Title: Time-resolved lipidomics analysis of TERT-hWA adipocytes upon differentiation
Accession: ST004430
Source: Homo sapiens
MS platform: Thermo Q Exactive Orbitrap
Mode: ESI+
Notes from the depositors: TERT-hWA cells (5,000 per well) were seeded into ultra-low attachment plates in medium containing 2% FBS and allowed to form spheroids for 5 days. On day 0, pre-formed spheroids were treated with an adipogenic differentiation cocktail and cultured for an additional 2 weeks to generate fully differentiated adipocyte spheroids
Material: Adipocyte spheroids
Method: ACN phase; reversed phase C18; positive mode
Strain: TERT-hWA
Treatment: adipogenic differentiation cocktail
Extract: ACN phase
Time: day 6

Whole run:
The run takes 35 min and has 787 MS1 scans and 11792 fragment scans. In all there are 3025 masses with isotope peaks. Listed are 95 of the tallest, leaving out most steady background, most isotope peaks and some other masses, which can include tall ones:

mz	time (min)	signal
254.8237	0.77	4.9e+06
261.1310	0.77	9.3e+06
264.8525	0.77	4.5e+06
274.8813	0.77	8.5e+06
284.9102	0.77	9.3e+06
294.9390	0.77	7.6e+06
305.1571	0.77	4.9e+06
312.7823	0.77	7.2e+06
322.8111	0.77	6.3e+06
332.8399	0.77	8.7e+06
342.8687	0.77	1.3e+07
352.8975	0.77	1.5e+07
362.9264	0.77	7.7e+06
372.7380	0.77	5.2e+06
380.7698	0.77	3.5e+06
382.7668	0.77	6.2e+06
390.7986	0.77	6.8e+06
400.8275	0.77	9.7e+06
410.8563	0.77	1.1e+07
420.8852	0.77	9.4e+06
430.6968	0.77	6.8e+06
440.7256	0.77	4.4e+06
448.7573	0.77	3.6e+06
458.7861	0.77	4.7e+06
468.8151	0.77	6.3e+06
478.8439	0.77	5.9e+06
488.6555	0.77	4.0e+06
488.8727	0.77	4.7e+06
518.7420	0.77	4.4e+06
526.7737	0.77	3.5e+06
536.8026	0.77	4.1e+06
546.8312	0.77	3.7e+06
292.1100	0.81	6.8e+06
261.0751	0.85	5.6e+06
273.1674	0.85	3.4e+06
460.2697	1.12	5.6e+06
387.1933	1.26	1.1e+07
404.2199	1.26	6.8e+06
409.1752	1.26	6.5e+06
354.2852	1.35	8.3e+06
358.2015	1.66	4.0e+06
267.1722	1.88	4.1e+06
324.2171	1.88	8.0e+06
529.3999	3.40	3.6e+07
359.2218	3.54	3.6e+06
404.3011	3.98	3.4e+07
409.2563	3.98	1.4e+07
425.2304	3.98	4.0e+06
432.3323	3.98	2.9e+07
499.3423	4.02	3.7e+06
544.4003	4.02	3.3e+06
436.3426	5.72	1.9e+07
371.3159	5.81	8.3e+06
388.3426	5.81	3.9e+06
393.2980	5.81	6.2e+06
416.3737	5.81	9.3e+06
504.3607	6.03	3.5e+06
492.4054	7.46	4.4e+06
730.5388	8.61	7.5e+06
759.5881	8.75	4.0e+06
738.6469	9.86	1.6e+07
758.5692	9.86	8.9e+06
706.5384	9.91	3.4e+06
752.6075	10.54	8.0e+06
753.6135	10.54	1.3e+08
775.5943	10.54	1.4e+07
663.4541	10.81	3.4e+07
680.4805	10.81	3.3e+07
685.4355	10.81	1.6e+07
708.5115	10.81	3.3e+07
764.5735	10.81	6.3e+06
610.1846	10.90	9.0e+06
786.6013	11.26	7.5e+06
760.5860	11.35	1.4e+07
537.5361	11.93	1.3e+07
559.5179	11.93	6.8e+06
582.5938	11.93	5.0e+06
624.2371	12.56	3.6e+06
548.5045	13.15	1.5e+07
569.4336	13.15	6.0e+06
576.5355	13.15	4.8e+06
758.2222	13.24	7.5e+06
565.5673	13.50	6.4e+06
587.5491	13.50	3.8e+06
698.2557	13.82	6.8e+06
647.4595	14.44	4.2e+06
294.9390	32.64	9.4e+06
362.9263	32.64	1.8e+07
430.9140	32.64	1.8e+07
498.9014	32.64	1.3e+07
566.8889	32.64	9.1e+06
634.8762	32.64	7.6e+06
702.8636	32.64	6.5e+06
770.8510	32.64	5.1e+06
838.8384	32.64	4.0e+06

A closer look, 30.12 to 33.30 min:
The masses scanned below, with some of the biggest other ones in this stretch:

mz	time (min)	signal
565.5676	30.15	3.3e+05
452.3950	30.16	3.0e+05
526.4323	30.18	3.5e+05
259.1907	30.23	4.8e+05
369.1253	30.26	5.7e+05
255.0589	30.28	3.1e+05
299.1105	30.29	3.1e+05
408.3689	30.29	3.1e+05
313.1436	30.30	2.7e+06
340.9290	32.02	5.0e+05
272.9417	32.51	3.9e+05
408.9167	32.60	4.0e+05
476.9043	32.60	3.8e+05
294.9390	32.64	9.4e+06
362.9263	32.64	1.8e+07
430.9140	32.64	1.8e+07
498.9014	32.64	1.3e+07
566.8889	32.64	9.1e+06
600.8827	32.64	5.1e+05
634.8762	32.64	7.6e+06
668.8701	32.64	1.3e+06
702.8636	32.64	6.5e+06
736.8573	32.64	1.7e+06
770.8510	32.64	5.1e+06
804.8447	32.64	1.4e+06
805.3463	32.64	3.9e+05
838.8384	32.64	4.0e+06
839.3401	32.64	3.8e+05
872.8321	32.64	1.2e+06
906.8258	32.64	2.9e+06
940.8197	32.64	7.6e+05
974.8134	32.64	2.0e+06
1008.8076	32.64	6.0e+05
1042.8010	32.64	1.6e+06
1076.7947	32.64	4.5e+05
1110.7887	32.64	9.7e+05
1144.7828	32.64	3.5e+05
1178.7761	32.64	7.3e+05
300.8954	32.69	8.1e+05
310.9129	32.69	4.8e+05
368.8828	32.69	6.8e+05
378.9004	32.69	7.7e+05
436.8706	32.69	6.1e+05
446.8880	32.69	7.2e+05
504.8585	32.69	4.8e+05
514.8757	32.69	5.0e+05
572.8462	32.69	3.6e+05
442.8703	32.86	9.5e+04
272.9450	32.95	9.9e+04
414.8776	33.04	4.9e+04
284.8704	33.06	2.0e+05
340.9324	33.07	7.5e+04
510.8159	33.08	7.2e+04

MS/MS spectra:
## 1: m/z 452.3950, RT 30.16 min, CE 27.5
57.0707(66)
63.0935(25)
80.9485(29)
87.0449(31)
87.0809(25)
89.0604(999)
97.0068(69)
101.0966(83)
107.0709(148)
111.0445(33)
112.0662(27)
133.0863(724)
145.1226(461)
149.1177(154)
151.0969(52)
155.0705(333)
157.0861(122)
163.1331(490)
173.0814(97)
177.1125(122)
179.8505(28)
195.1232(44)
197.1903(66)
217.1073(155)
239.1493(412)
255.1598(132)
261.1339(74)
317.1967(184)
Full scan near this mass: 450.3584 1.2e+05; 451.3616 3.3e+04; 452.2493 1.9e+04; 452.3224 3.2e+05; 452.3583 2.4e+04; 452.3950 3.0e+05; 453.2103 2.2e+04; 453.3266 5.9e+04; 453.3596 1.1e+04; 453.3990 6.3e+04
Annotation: C24H54NO6+; most likely C24H50O6 as [M+NH4]+. No structure assigned. The spectrum may be mixed.
Chance of each structure for C24H50O6 [M+NH4]+:
- 15% CCCCCCCCCCCCCCOCCOCCOCCOCCOCCO
- 9% CCCCCCCCCCOCCOCCOCCOCCOCCOCCCC
- 76% something else
Assigned peaks:
- 57.0707 C4H9+
- 101.0966 C6H13O+
- 107.0709 C4H11O3+
- 145.1226 C8H17O2+
- 149.1177 C7H17O3+
- 151.0969 C6H15O4+
- 155.0705 C8H11O3+
- 157.0861 C8H13O3+
- 163.1331 C8H19O3+
- 173.0814 C8H13O4+
- 195.1232 C8H19O5+
- 197.1903 C13H25O+
- 239.1493 C10H23O6+

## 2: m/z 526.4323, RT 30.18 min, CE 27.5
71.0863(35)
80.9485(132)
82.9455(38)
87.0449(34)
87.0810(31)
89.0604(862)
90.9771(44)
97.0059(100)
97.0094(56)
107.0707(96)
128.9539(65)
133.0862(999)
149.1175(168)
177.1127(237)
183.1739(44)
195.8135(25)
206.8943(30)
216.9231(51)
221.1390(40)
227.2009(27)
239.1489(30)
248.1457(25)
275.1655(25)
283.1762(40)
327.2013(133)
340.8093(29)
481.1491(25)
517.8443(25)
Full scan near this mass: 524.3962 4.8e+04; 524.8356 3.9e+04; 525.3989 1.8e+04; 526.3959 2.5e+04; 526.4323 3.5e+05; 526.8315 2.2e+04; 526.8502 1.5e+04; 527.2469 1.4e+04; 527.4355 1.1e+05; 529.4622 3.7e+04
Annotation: C27H60NO8+; most likely C27H56O8 as [M+NH4]+. No structure assigned.
Chance of each structure for C27H56O8 [M+NH4]+:
- 27% CCCCCCCCCCCCCOCCOCCOCCOCCOCCOCCOCCO
- 7% CC(C)CCCCCCCCCCOCCOCCOCCOCCOCCOCCOCCO
- 4% CCCCCCCCCCCC(C)OCCOCCOCCOCCOCCOCCOCCO (in silico)
- 62% something else
Assigned peaks:
- 107.0707 C4H11O3+
- 149.1175 C7H17O3+
- 183.1739 C12H23O+
- 327.2013 C14H31O8+

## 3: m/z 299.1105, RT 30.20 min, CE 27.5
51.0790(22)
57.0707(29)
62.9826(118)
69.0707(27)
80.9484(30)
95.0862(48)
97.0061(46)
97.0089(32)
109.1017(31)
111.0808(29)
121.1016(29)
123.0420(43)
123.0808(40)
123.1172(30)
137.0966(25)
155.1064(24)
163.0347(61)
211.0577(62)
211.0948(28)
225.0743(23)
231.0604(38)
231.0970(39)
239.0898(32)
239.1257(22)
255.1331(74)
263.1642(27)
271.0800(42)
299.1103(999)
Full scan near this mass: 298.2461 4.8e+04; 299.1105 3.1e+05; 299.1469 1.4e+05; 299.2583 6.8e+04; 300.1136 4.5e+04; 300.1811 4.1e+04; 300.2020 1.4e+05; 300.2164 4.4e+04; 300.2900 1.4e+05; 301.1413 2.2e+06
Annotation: Composition C12H20NaO7+; not identified further. The spectrum may be mixed.
Assigned peaks:
- 57.0707 C4H9+
- 69.0707 C5H9+
- 95.0862 C7H11+
- 109.1017 C8H13+
- 111.0808 C7H11O+
- 121.1016 C9H13+
- 123.0420 C5H8NaO2+
- 123.0808 C8H11O+
- 123.1172 C9H15+
- 137.0966 C9H13O+
- 155.1064 C9H15O2+
- 211.0577 C8H12NaO5+ (C4H8O2 lost)
- 211.0948 C9H16NaO4+ (C3H4O3 lost)
- 225.0743 C9H14NaO5+ (C3H6O2 lost)
- 239.0898 C10H16NaO5+ (C2H4O2 lost)
- 271.0800 C10H16NaO7+ (C2H4 lost)
- 299.1103 C12H20NaO7+ precursor

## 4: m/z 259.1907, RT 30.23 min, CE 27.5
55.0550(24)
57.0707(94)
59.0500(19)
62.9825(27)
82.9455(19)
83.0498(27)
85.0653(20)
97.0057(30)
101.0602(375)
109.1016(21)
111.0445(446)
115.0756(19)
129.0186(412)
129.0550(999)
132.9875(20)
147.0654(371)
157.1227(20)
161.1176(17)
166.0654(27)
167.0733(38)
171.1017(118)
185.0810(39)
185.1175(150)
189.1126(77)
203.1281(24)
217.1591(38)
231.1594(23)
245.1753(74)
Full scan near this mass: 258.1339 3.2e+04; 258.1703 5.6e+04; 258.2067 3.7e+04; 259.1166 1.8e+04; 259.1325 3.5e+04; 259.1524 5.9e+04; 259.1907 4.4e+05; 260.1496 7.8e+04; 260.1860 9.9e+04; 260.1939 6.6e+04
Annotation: C14H27O4+; most likely C14H26O4 as [M+H]+. No structure assigned. Likely class: Fatty Acyls.
Assigned peaks:
- 57.0707 C4H9+
- 101.0602 C5H9O2+
- 111.0445 C6H7O2+
- 129.0550 C6H9O3+
- 147.0654 C6H11O4+
- 171.1017 C9H15O3+ (C5H12O lost)
- 185.1175 C10H17O3+ (C4H10O lost)
- 189.1126 C9H17O4+ (C5H10 lost)
- 245.1753 C13H25O4+ (CH2 lost)

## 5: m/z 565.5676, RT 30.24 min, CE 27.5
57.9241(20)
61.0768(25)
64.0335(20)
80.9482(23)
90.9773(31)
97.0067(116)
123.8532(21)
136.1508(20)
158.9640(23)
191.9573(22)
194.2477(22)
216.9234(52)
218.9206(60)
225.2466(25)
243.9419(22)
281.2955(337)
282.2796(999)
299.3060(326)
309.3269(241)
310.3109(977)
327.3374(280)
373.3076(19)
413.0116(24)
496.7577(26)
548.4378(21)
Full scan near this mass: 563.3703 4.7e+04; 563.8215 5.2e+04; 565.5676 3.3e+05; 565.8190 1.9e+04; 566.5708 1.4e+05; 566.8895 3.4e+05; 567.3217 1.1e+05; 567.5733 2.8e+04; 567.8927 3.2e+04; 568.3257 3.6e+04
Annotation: Likely N-[2-(hexadecanoylamino)ethyl]octadecanamide, CCCCCCCCCCCCCCCCCC(=O)NCCNC(=O)CCCCCCCCCCCCCCC or a close isomer (C36H72N2O2, [M+H]+).
Assigned peaks:
- 281.2955 C18H37N2+
- 282.2796 C18H36NO+
- 299.3060 C18H39N2O+
- 309.3269 C20H41N2+
- 310.3109 C20H40NO+
- 327.3374 C20H43N2O+

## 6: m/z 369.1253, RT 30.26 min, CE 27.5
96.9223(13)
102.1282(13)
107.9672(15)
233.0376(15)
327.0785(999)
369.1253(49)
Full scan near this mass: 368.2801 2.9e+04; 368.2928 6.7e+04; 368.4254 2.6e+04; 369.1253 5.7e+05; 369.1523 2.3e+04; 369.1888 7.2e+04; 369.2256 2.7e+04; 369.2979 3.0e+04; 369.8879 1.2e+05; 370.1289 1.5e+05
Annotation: Tentatively 2-Isopropylphenyl diphenyl phosphate, CC(C)c1ccccc1OP(=O)(Oc1ccccc1)Oc1ccccc1 (C21H21O4P, [M+H]+).
Chance of each structure for C21H21O4P [M+H]+:
- 57% 2-Isopropylphenyl diphenyl phosphate, CC(C)c1ccccc1OP(=O)(Oc1ccccc1)Oc1ccccc1
- 16% diphenyl (4-propan-2-ylphenyl) phosphate, CC(C)c1ccc(OP(=O)(Oc2ccccc2)Oc2ccccc2)cc1
- 27% something else
Assigned peaks:
- 327.0785 C18H16O4P+ (C3H6 lost)
- 369.1253 C21H22O4P+ precursor

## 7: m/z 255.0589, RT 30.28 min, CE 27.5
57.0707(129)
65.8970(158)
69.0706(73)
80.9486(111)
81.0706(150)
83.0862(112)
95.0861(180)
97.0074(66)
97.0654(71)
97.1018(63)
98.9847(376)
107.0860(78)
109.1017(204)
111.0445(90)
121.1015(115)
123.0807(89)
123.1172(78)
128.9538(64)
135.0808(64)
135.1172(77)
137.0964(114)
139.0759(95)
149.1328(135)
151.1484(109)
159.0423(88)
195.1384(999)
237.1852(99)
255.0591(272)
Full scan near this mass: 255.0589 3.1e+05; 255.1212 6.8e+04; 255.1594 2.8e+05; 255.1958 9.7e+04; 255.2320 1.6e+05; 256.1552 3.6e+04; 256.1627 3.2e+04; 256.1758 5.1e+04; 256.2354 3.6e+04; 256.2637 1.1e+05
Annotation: Not annotated. The spectrum may be mixed.

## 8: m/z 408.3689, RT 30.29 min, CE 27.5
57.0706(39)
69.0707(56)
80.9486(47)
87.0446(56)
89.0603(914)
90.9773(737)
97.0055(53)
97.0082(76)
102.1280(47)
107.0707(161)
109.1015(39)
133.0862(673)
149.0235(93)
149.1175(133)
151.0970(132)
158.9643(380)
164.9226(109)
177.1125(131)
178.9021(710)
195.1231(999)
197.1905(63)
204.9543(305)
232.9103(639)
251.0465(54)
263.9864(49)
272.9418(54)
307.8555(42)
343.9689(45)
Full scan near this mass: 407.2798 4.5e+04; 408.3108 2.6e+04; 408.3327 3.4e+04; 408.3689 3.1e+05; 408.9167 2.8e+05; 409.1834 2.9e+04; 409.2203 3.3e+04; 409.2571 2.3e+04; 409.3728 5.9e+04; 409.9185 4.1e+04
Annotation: Best ion formula, uncertain: C22H50NO5+.
Chance of each structure for C22H46O5 [M+NH4]+:
- 43% 2-[2-[2-(2-tetradecoxyethoxy)ethoxy]ethoxy]ethanol, CCCCCCCCCCCCCCOCCOCCOCCOCCO
- 57% something else
Assigned peaks:
- 69.0707 C5H9+
- 87.0446 C4H7O2+
- 107.0707 C4H11O3+
- 149.1175 C7H17O3+
- 151.0970 C6H15O4+
- 195.1231 C8H19O5+
- 197.1905 C13H25O+

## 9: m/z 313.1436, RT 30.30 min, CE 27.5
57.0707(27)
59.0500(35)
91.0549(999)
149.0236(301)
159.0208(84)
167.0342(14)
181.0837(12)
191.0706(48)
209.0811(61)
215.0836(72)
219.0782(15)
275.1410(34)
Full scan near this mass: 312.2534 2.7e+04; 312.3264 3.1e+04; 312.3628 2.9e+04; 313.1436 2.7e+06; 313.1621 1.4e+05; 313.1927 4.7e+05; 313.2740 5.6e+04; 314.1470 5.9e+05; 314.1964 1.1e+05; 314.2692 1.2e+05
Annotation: Likely Benzyl butyl phthalate, CCCCOC(=O)c1ccccc1C(=O)OCc1ccccc1 or a close isomer (C19H20O4, [M+H]+). Likely class: Benzene and substituted derivatives.
Assigned peaks:
- 91.0549 C7H7+
- 149.0236 C8H5O3+
- 191.0706 C11H11O3+
- 209.0811 C11H13O4+

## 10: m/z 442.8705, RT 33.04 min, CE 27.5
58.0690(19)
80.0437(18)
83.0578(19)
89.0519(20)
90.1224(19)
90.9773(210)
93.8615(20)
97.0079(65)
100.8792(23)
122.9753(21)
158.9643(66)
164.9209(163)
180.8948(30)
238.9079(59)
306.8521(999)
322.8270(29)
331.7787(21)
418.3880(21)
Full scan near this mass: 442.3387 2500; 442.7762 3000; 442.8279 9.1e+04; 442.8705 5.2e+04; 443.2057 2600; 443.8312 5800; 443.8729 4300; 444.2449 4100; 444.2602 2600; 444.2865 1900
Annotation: Likely inorganic or metal-containing ion. The spectrum may be mixed.

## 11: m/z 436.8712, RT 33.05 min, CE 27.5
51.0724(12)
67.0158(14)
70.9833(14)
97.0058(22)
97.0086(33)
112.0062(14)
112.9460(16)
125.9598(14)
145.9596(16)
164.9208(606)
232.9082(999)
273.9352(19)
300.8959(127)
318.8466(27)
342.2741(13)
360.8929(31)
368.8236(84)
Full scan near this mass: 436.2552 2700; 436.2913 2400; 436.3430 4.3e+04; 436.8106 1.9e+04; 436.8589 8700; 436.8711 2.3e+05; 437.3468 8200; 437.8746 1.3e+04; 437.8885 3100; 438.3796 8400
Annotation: Likely inorganic or metal-containing ion.

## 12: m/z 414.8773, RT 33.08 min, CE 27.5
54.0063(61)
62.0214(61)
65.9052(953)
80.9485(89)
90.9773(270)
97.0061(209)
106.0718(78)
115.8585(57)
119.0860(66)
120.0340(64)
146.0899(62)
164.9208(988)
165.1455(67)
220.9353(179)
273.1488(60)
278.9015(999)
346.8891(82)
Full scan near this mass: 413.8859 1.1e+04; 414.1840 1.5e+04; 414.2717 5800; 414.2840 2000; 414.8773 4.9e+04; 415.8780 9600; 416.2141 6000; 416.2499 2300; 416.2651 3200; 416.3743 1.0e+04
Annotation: Likely inorganic or metal-containing ion.

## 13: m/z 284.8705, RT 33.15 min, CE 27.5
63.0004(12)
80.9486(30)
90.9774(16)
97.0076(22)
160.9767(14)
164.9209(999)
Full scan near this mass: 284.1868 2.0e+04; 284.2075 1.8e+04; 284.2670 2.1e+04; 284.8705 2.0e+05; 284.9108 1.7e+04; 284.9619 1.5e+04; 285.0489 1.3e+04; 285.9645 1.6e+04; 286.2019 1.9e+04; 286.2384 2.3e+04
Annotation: Likely inorganic or metal-containing ion.

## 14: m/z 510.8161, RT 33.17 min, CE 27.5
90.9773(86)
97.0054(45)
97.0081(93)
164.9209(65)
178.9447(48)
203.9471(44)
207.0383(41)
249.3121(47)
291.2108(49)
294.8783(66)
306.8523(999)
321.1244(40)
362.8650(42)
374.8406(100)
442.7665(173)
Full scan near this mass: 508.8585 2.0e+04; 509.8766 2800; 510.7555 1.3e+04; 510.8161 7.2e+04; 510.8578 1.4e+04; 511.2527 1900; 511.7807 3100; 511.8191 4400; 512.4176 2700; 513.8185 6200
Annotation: Likely inorganic or metal-containing ion.

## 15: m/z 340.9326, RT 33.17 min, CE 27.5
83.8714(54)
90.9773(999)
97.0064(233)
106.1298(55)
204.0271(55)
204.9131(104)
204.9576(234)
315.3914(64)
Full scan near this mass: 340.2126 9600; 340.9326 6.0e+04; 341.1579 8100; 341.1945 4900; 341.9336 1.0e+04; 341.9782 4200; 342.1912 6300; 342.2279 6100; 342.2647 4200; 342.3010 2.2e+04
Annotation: Likely inorganic or metal-containing ion.

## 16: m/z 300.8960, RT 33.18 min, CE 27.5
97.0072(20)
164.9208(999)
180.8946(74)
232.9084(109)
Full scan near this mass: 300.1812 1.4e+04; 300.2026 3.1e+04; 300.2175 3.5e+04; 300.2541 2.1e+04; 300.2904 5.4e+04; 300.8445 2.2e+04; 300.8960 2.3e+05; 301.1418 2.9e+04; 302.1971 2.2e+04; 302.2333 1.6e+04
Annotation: Likely inorganic or metal-containing ion.

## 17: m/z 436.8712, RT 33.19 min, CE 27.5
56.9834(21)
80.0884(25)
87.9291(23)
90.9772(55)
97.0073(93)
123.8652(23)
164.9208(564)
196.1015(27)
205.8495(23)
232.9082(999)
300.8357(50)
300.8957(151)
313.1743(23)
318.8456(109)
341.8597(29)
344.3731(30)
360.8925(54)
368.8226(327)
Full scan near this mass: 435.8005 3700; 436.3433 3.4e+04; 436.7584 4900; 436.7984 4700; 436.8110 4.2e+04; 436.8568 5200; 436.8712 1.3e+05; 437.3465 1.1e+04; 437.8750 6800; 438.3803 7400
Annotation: Likely inorganic or metal-containing ion.

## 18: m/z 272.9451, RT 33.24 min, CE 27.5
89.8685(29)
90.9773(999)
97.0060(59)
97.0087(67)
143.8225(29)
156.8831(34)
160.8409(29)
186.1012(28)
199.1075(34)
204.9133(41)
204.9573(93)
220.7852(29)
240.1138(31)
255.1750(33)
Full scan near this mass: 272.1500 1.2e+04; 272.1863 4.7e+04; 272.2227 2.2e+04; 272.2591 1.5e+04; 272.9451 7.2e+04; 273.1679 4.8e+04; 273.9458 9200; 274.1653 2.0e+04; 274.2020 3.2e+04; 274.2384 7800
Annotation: Likely inorganic or metal-containing ion. This scan alone may not settle the call. The spectrum may be mixed.

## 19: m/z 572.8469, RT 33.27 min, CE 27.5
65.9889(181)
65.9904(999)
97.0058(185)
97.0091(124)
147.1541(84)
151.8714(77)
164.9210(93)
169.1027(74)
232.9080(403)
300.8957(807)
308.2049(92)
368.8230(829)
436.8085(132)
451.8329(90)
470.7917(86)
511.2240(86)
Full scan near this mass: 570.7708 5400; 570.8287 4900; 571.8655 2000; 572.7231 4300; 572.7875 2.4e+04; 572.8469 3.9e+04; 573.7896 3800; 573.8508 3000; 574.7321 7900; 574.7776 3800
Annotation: Likely inorganic or metal-containing ion.

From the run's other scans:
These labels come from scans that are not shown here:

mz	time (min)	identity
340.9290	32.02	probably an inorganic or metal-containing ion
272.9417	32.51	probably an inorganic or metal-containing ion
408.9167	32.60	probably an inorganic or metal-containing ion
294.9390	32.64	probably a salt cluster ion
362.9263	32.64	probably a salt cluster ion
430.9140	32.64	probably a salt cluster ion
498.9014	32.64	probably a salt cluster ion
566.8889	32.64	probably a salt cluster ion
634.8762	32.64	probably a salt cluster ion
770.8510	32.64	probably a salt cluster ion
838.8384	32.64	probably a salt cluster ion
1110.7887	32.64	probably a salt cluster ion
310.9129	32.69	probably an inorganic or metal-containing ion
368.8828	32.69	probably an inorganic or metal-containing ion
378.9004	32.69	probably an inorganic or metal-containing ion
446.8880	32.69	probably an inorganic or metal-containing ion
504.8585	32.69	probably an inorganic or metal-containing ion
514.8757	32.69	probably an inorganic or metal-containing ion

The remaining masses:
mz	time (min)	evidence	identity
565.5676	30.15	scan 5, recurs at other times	likely N-[2-(hexadecanoylamino)ethyl]octadecanamide or an isomer, C36H72N2O2 [M+H]+, usually a lab contaminant (perhaps background, or a peak's tail)
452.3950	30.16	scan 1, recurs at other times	probably C24H50O6 [M+NH4]+ (the spectrum may be mixed) (perhaps background, or a peak's tail)
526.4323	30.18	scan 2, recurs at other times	probably C27H56O8 [M+NH4]+ (perhaps background, or a peak's tail)
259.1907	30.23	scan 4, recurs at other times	probably C14H26O4 [M+H]+ (perhaps background, or a peak's tail)
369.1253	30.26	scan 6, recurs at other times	tentatively 2-Isopropylphenyl diphenyl phosphate, C21H21O4P [M+H]+, usually a lab contaminant (perhaps background, or a peak's tail)
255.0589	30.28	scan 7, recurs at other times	unassigned (perhaps background, or a peak's tail)
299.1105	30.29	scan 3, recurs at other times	C12H20NaO7+ (the spectrum may be mixed) (perhaps background, or a peak's tail)
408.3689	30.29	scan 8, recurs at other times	tentatively C22H50NO5+ (perhaps background, or a peak's tail)
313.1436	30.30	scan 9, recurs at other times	likely Benzyl butyl phthalate or an isomer, C19H20O4 [M+H]+, usually a lab contaminant (perhaps background, or a peak's tail)
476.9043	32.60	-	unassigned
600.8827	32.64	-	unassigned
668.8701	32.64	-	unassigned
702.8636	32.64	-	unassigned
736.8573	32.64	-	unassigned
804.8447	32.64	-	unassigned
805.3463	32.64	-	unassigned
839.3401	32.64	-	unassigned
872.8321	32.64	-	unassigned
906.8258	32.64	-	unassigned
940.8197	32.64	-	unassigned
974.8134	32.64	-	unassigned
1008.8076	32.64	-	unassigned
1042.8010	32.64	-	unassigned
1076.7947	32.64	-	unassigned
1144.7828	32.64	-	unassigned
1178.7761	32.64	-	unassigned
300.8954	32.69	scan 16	probably an inorganic or metal-containing ion
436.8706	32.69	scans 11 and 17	probably an inorganic or metal-containing ion
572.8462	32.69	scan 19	probably an inorganic or metal-containing ion
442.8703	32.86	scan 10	probably an inorganic or metal-containing ion
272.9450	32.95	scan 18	probably an inorganic or metal-containing ion
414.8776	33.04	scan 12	probably an inorganic or metal-containing ion
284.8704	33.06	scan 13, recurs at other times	probably an inorganic or metal-containing ion (perhaps background, or a peak's tail)
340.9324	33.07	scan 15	probably an inorganic or metal-containing ion
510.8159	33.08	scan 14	probably an inorganic or metal-containing ion